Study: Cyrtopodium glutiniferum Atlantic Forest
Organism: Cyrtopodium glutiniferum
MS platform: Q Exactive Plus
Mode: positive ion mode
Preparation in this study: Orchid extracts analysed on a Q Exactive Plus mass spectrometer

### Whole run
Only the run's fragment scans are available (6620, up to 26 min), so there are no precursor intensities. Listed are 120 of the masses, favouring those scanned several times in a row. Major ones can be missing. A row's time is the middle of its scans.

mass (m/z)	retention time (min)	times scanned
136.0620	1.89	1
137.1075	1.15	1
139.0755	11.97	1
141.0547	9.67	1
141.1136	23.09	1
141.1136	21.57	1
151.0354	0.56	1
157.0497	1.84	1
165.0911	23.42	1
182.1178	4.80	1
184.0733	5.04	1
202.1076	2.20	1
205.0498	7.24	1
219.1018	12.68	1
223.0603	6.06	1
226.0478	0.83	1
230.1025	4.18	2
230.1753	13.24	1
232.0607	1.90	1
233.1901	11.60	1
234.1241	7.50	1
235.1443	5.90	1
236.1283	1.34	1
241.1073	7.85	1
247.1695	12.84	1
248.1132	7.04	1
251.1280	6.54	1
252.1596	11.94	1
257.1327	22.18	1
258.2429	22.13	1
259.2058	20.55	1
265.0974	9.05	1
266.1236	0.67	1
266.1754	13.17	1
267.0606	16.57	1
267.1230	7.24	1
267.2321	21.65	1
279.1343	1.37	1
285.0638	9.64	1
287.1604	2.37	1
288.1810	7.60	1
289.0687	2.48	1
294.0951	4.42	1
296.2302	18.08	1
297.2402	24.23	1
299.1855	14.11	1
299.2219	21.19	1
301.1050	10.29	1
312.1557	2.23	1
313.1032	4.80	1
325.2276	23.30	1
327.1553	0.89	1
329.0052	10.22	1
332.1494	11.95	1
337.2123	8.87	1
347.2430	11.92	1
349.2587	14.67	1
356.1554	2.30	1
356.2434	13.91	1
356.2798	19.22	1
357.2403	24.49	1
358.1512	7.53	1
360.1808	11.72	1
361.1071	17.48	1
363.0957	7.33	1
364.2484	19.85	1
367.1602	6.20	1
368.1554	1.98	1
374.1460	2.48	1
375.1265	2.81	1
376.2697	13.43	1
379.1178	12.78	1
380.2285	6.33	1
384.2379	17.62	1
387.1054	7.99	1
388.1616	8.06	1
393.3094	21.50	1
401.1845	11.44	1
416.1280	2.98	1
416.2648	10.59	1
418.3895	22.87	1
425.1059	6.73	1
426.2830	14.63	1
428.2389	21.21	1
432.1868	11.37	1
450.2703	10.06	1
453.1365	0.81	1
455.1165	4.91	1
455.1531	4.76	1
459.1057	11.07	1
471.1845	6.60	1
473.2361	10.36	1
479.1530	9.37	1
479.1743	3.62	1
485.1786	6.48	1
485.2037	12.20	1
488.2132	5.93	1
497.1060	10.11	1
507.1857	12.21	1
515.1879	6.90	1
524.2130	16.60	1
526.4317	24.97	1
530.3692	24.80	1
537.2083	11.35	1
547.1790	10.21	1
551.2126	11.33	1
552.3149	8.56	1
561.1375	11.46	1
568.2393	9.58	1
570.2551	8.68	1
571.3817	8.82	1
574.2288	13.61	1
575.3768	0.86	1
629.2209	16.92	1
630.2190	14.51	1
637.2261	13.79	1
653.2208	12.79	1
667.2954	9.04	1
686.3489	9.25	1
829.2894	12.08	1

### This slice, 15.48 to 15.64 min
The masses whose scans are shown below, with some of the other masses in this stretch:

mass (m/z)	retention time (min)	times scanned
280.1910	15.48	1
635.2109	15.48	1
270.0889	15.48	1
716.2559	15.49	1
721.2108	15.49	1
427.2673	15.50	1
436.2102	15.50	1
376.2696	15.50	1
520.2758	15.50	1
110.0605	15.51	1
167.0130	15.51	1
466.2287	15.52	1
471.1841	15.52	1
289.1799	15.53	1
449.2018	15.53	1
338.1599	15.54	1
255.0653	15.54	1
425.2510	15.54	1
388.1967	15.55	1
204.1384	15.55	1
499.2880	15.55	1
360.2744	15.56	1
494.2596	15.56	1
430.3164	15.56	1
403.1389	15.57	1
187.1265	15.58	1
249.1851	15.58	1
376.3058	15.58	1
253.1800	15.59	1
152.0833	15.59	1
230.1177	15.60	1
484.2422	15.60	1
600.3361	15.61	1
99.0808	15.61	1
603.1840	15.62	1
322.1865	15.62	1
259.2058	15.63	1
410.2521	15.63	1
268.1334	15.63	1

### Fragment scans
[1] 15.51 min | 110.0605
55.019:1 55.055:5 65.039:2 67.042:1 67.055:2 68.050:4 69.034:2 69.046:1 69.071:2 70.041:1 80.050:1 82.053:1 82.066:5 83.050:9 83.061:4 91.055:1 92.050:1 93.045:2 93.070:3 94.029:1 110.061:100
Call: Likely formula C6H7NO ([M+H]+, ion C6H8NO+). Confidence 0.70.
Assigned peaks:
- m/z 110.061 C6H8NO+ (precursor)
- m/z 94.029 C5H4NO+ (CH4 lost)
- m/z 92.050 C6H6N+ (H2O lost)
- m/z 83.050 C5H7O+ (HCN lost)
- m/z 82.066 C5H8N+ (CO lost)
- m/z 80.050 C5H6N+ (CH2O lost)
- m/z 69.034 C4H5O+ (C2H3N lost)
- m/z 68.050 C4H6N+ (C2H2O lost)
- m/z 67.055 C5H7+ (HNCO lost)
- m/z 65.039 C5H5+ (CH3NO lost)
- m/z 55.055 C4H7+ (C2HNO lost)
- m/z 55.019 C3H3O+ (C3H5N lost)

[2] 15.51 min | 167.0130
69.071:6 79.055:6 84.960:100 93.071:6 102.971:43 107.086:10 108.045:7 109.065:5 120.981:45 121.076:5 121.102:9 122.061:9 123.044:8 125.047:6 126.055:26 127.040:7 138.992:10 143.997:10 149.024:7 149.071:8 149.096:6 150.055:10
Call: Unknown.

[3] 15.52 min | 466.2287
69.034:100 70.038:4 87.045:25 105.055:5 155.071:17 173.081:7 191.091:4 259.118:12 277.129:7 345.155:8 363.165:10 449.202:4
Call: Tentatively CC(O)CC(=O)OC(C)CC(=O)OC(C)CC(=O)OC(C)CC(=O)OC(C)CC(=O)O (C20H32O11, [M+NH4]+). Confidence 0.67.
Assigned peaks:
- m/z 345.155 C16H25O8+
- m/z 277.129 C12H21O7+
- m/z 259.118 C12H19O6+
- m/z 173.081 C8H13O4+
- m/z 155.071 C8H11O3+
- m/z 105.055 C4H9O3+
- m/z 87.045 C4H7O2+
- m/z 69.034 C4H5O+
Ranked candidates for C20H32O11 [M+NH4]+:
- CC(O)CC(=O)OC(C)CC(=O)OC(C)CC(=O)OC(C)CC(=O)OC(C)CC(=O)O (0.67)
- not listed (0.33)

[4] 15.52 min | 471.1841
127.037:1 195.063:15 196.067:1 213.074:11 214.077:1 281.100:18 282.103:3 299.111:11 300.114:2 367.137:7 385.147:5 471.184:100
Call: Elutes with scan 3, and together they fit one molecule, C20H32O11, as [M+NH4]+ there and [M+Na]+ here. [M+Na]+ of C20H32O11, probably CC(O)CC(=O)OC(C)CC(=O)OC(C)CC(=O)OC(C)CC(=O)OC(C)CC(=O)O. Confidence 0.78. Class: Carboxylic acids and derivatives.
Assigned peaks:
- m/z 471.184 C20H32NaO11+ (precursor)
- m/z 367.137 C16H24NaO8+
- m/z 299.111 C12H20NaO7+
- m/z 281.100 C12H18NaO6+
- m/z 213.074 C8H14NaO5+
- m/z 195.063 C8H12NaO4+
- m/z 127.037 C4H8NaO3+
Ranked candidates for C20H32O11 [M+Na]+:
- CC(O)CC(=O)OC(C)CC(=O)OC(C)CC(=O)OC(C)CC(=O)OC(C)CC(=O)O (0.78)
- not listed (0.22)

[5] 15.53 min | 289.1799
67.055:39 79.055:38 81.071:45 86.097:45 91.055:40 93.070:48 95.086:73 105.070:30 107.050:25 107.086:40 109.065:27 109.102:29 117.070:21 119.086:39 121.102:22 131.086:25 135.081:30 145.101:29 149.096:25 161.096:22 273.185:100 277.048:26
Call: Low-mass fragments fit 149.096 C10H13O+, 145.101 C11H13+, 135.081 C9H11O+, 131.086 C10H11+, 121.102 C9H13+, 119.086 C9H11+, 117.070 C9H9+, 109.102 C8H13+, 109.065 C7H9O+, 107.086 C8H11+, 107.050 C7H7O+, 105.070 C8H9+, 95.086 C7H11+, 93.070 C7H9+, 91.055 C7H7+, 86.097 C5H12N+, 81.071 C6H9+, 79.055 C6H7+. Possible markers: 91.055 (benzyl or tropylium), 86.097 (leucine or isoleucine immonium).

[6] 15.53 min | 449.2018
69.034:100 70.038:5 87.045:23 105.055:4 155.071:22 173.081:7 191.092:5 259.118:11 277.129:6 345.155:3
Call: Appears at about the same time as scan 4, and the two masses fit one molecule, C20H32O11, as [M+Na]+ there and [M+H]+ here. [M+H]+ of C20H32O11, probably CC(O)CC(=O)OC(C)CC(=O)OC(C)CC(=O)OC(C)CC(=O)OC(C)CC(=O)O. Confidence 0.76.
Assigned peaks:
- m/z 277.129 C12H21O7+
- m/z 259.118 C12H19O6+
- m/z 191.092 C8H15O5+
- m/z 173.081 C8H13O4+
- m/z 155.071 C8H11O3+
- m/z 105.055 C4H9O3+
- m/z 87.045 C4H7O2+
- m/z 69.034 C4H5O+
Ranked candidates for C20H32O11 [M+H]+:
- CC(O)CC(=O)OC(C)CC(=O)OC(C)CC(=O)OC(C)CC(=O)OC(C)CC(=O)O (0.76)
- not listed (0.24)

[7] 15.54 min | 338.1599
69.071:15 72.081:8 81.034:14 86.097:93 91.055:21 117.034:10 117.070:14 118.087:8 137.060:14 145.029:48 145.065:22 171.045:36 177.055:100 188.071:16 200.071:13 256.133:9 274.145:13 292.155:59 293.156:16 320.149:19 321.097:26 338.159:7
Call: Likely formula C17H23NO6 ([M+H]+, ion C17H24NO6+). Confidence 0.97. Class: Carboxylic acids and derivatives.
Assigned peaks:
- m/z 338.159 C17H24NO6+ (precursor)
- m/z 292.155 C16H22NO4+ (CH2O2 lost)
- m/z 274.145 C16H20NO3+ (CH2O2 + H2O lost)
- m/z 188.071 C11H10NO2+
- m/z 177.055 C10H9O3+
- m/z 171.045 C11H7O2+
- m/z 145.065 C10H9O+
- m/z 145.029 C9H5O2+
- m/z 137.060 C8H9O2+
- m/z 118.087 C5H12NO2+
- m/z 117.070 C9H9+
- m/z 117.034 C8H5O+
- m/z 91.055 C7H7+
- m/z 86.097 C5H12N+
- m/z 81.034 C5H5O+
- m/z 72.081 C4H10N+
- m/z 69.071 C5H9+

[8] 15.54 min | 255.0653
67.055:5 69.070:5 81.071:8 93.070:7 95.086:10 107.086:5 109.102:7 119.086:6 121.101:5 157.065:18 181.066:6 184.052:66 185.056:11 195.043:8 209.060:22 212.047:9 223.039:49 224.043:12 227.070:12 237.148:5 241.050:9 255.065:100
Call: Likely formula C15H10O4 ([M+H]+, ion C15H11O4+). Confidence 0.82.
Assigned peaks:
- m/z 255.065 C15H11O4+ (precursor)
- m/z 241.050 C14H9O4+ (CH2 lost)
- m/z 212.047 C13H8O3+•
- m/z 209.060 C14H9O2+ (CH2O2 lost)
- m/z 184.052 C12H8O2+•
- m/z 181.066 C13H9O+ (C2H2O3 lost)
- m/z 157.065 C11H9O+ (C4H2O3 lost)

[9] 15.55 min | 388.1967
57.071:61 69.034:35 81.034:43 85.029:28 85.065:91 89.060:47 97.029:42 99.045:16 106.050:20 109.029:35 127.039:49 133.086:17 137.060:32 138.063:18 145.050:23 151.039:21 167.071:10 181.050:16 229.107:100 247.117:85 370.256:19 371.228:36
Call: Tentative composition C18H30NO8+. Confidence 0.89.
Assigned peaks:
- m/z 229.107 C11H17O5+
- m/z 181.050 C9H9O4+
- m/z 167.071 C9H11O3+
- m/z 151.039 C8H7O3+
- m/z 145.050 C6H9O4+
- m/z 137.060 C8H9O2+
- m/z 133.086 C6H13O3+
- m/z 127.039 C6H7O3+
- m/z 109.029 C6H5O2+
- m/z 106.050 C3H8NO3+
- m/z 99.045 C5H7O2+
- m/z 97.029 C5H5O2+
- m/z 89.060 C4H9O2+
- m/z 85.065 C5H9O+
- m/z 85.029 C4H5O2+
- m/z 81.034 C5H5O+
- m/z 69.034 C4H5O+
- m/z 57.071 C4H9+

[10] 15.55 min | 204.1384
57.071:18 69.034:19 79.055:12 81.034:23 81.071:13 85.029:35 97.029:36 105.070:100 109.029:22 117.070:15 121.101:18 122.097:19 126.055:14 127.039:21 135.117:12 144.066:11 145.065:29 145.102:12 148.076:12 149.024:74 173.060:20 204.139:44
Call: Likely formula C13H17NO ([M+H]+, ion C13H18NO+). Confidence 0.85.
Assigned peaks:
- m/z 204.139 C13H18NO+ (precursor)
- m/z 148.076 C9H10NO+ (C4H8 lost)
- m/z 145.102 C11H13+ (C2H5NO lost)
- m/z 145.065 C10H9O+ (C3H9N lost)
- m/z 135.117 C10H15+ (C3H3NO lost)
- m/z 122.097 C8H12N+ (C5H6O lost)
- m/z 121.101 C9H13+ (C4H5NO lost)
- m/z 117.070 C9H9+ (C4H9NO lost)
- m/z 105.070 C8H9+ (C5H9NO lost)
- m/z 81.071 C6H9+
- m/z 81.034 C5H5O+
- m/z 79.055 C6H7+
- m/z 69.034 C4H5O+
- m/z 57.071 C4H9+

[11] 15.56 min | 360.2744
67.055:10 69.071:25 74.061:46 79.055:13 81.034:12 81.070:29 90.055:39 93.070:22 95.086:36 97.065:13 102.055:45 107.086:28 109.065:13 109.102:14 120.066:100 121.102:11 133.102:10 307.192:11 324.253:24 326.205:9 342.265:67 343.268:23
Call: Likely formula C19H37NO5 ([M+H]+, ion C19H38NO5+). Confidence 0.83.
Assigned peaks:
- m/z 342.265 C19H36NO4+ (H2O lost)
- m/z 133.102 C10H13+
- m/z 121.102 C9H13+
- m/z 120.066 C4H10NO3+
- m/z 109.102 C8H13+
- m/z 109.065 C7H9O+
- m/z 107.086 C8H11+
- m/z 102.055 C4H8NO2+
- m/z 97.065 C6H9O+
- m/z 95.086 C7H11+
- m/z 93.070 C7H9+
- m/z 90.055 C3H8NO2+
- m/z 81.070 C6H9+
- m/z 81.034 C5H5O+
- m/z 79.055 C6H7+
- m/z 74.061 C3H8NO+
- m/z 69.071 C5H9+
- m/z 67.055 C5H7+

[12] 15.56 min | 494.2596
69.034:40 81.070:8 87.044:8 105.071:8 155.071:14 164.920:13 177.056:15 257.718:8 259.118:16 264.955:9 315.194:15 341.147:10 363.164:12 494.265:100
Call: Low-mass fragments fit 155.071 C8H11O3+, 105.071 C8H9+, 87.044 C4H7O2+, 81.070 C6H9+, 69.034 C4H5O+.

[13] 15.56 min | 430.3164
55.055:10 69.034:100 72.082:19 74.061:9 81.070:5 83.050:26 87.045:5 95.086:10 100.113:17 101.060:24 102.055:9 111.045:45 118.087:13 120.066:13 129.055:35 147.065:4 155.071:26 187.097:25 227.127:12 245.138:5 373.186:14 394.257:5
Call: Low-mass fragments fit 155.071 C8H11O3+, 129.055 C6H9O3+, 120.066 C4H10NO3+, 118.087 C5H12NO2+, 111.045 C6H7O2+, 102.055 C4H8NO2+, 101.060 C5H9O2+, 100.113 C6H14N+, 95.086 C7H11+, 87.045 C4H7O2+, 83.050 C5H7O+, 81.070 C6H9+, 74.061 C3H8NO+, 72.082 C4H10N+.

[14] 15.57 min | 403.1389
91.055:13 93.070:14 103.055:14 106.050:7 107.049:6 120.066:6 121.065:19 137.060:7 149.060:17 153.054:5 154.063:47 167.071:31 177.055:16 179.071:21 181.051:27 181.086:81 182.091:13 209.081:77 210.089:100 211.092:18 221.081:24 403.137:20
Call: Likely formula C21H22O8 ([M+H]+, ion C21H23O8+). Confidence 0.94. Class: Organooxygen compounds.
Assigned peaks:
- m/z 403.137 C21H23O8+ (precursor)
- m/z 221.081 C12H13O4+
- m/z 210.089 C11H14O4+•
- m/z 209.081 C11H13O4+
- m/z 181.086 C10H13O3+
- m/z 181.051 C9H9O4+
- m/z 179.071 C10H11O3+
- m/z 177.055 C10H9O3+
- m/z 167.071 C9H11O3+
- m/z 154.063 C8H10O3+•
- m/z 149.060 C9H9O2+
- m/z 137.060 C8H9O2+
- m/z 121.065 C8H9O+
- m/z 107.049 C7H7O+
- m/z 103.055 C8H7+
- m/z 93.070 C7H9+
- m/z 91.055 C7H7+

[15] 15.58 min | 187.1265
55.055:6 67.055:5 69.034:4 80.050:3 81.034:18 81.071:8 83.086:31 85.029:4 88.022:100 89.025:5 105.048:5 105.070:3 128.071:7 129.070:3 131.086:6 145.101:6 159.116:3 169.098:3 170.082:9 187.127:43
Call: Tentatively 3-cyclohexyl-1,1-dimethylthiourea, CN(C)C(=S)NC1CCCCC1 or a related isomer (C9H18N2S, [M+H]+). Confidence 0.51.
Assigned peaks:
- m/z 187.127 C9H19N2S+ (precursor)
- m/z 105.048 C3H9N2S+ (C6H10 lost)
- m/z 88.022 C3H6NS+ (C6H13N lost)
- m/z 83.086 C6H11+
- m/z 81.071 C6H9+
- m/z 67.055 C5H7+
- m/z 55.055 C4H7+
Ranked candidates for C9H18N2S [M+H]+:
- 3-cyclohexyl-1,1-dimethylthiourea, CN(C)C(=S)NC1CCCCC1 (0.34)
- not listed (0.66)

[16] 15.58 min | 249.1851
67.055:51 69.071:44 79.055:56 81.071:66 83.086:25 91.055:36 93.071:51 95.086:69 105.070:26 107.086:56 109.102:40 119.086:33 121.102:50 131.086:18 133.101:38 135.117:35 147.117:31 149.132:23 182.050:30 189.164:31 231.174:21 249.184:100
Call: Mass differences fit H2O to 231.174, C2H4O2 to 189.164. Ranked ion formulas (unconfirmed): C16H25O2+, score 0.92. If C16H25O2+: assigned product ions: 231.174 C16H23O+, 189.164 C14H21+, 149.132 C11H17+, 147.117 C11H15+, 135.117 C10H15+, 133.101 C10H13+, 131.086 C10H11+, 121.102 C9H13+, 119.086 C9H11+, 109.102 C8H13+, 107.086 C8H11+, 105.070 C8H9+, 95.086 C7H11+, 93.071 C7H9+, 91.055 C7H7+, 83.086 C6H11+, 81.071 C6H9+, 79.055 C6H7+, 69.071 C5H9+, 67.055 C5H7+.

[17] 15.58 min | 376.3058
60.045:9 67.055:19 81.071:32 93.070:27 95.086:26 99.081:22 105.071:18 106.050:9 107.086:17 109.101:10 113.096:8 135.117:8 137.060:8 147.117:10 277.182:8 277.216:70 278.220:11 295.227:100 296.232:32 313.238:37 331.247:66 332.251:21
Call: Tentative composition C20H42NO5+. Confidence 0.89.
Assigned peaks:
- m/z 313.238 C18H33O4+
- m/z 277.216 C18H29O2+
- m/z 147.117 C11H15+
- m/z 137.060 C8H9O2+
- m/z 135.117 C10H15+
- m/z 113.096 C7H13O+
- m/z 109.101 C8H13+
- m/z 107.086 C8H11+
- m/z 105.071 C8H9+
- m/z 99.081 C6H11O+
- m/z 95.086 C7H11+
- m/z 93.070 C7H9+
- m/z 81.071 C6H9+
- m/z 67.055 C5H7+

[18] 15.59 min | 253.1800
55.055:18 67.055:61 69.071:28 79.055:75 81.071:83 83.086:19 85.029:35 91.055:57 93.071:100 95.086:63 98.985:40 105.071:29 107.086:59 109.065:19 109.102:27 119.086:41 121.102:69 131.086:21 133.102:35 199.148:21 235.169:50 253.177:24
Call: Ion formula C15H25O3+; adduct and structure open. Confidence 1.00.
Assigned peaks:
- m/z 199.148 C15H19+ (3 H2O lost)
- m/z 133.102 C10H13+
- m/z 131.086 C10H11+
- m/z 121.102 C9H13+
- m/z 119.086 C9H11+
- m/z 109.102 C8H13+
- m/z 109.065 C7H9O+
- m/z 107.086 C8H11+
- m/z 105.071 C8H9+
- m/z 95.086 C7H11+
- m/z 93.071 C7H9+
- m/z 91.055 C7H7+
- m/z 85.029 C4H5O2+
- m/z 83.086 C6H11+
- m/z 81.071 C6H9+
- m/z 79.055 C6H7+
- m/z 69.071 C5H9+
- m/z 67.055 C5H7+
- m/z 55.055 C4H7+

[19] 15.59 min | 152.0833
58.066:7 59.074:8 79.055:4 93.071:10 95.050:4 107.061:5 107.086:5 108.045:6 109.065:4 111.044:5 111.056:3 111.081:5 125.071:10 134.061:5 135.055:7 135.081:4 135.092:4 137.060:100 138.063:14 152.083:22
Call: Tentative composition C7H10N3O+. Some main peaks are unassigned, so the spectrum may be mixed.

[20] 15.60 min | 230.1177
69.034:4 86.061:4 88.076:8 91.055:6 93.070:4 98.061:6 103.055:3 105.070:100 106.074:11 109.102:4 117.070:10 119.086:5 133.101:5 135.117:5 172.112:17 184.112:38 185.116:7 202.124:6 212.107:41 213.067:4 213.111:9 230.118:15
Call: Likely formula C14H15NO2 ([M+H]+, ion C14H16NO2+). Confidence 0.87.
Assigned peaks:
- m/z 230.118 C14H16NO2+ (precursor)
- m/z 212.107 C14H14NO+ (H2O lost)
- m/z 202.124 C13H16NO+ (CO lost)
- m/z 184.112 C13H14N+ (CH2O2 lost)
- m/z 172.112 C12H14N+ (C2H2O2 lost)
- m/z 133.101 C10H13+ (C4H3NO2 lost)
- m/z 119.086 C9H11+
- m/z 117.070 C9H9+
- m/z 105.070 C8H9+
- m/z 98.061 C5H8NO+
- m/z 91.055 C7H7+
- m/z 88.076 C4H10NO+
Ranked candidates for C14H15NO2 [M+H]+:
- Ganodine, O=Cc1ccc(CO)n1CCc1ccccc1 (0.16)
- O=C(CO)c1cccn1CCc1ccccc1 (in silico) (0.04)
- not listed (0.80)

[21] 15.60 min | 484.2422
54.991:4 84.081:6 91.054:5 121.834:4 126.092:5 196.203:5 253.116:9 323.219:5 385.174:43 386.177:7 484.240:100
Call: Low-mass fragments fit 126.092 C7H12NO+, 84.081 C5H10N+.

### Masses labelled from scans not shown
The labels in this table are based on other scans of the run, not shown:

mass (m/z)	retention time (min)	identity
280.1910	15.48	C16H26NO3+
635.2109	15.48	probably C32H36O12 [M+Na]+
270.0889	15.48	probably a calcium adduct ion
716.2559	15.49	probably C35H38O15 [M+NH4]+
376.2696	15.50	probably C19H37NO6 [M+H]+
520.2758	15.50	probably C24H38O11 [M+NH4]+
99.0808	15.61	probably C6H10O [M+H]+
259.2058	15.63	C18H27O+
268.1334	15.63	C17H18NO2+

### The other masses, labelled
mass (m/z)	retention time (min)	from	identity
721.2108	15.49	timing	probably [M+Na]+ of the molecule that gives 716.2559 (C35H38O15)
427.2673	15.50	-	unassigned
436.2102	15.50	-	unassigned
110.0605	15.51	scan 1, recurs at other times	probably C6H7NO [M+H]+ (perhaps background, or a peak's tail)
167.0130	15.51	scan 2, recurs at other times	unassigned (perhaps background, or a peak's tail)
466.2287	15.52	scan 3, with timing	probably [M+NH4]+ of the molecule that gives 449.2018 (C20H32O11)
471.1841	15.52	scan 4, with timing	probably [M+Na]+ of the molecule that gives 449.2018 (C20H32O11)
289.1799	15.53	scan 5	unassigned
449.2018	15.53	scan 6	likely CC(O)CC(=O)OC(C)CC(=O)OC(C)CC(=O)OC(C)CC(=O)OC(C)CC(=O)O, C20H32O11 [M+H]+
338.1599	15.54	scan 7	probably C17H23NO6 [M+H]+
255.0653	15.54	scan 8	probably C15H10O4 [M+H]+
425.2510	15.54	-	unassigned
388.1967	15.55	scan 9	tentatively C18H30NO8+
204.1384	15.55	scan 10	probably C13H17NO [M+H]+
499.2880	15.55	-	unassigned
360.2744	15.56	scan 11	probably C19H37NO5 [M+H]+
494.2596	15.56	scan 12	unassigned
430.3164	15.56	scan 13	unassigned
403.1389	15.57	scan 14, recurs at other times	probably C21H22O8 [M+H]+ (perhaps background, or a peak's tail)
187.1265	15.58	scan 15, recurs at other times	tentatively 3-cyclohexyl-1,1-dimethylthiourea or an isomer, C9H18N2S [M+H]+ (perhaps background, or a peak's tail)
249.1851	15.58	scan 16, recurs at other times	unassigned (perhaps background, or a peak's tail)
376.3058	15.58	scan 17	tentatively C20H42NO5+
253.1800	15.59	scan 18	C15H25O3+
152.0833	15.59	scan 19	tentatively C7H10N3O+ (the spectrum may be mixed)
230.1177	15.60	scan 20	probably C14H15NO2 [M+H]+
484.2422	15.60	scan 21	unassigned
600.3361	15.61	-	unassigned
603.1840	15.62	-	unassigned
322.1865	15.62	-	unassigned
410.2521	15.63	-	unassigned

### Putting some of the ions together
- At 15.49 min, 2 masses probably come from one molecule, C35H38O15: 716.2559 [M+NH4]+ and 721.2108 [M+Na]+.
- At 15.53 min, 3 masses probably come from one molecule, likely CC(O)CC(=O)OC(C)CC(=O)OC(C)CC(=O)OC(C)CC(=O)OC(C)CC(=O)O (C20H32O11): 449.2018 [M+H]+, 471.1841 [M+Na]+ and 466.2287 [M+NH4]+.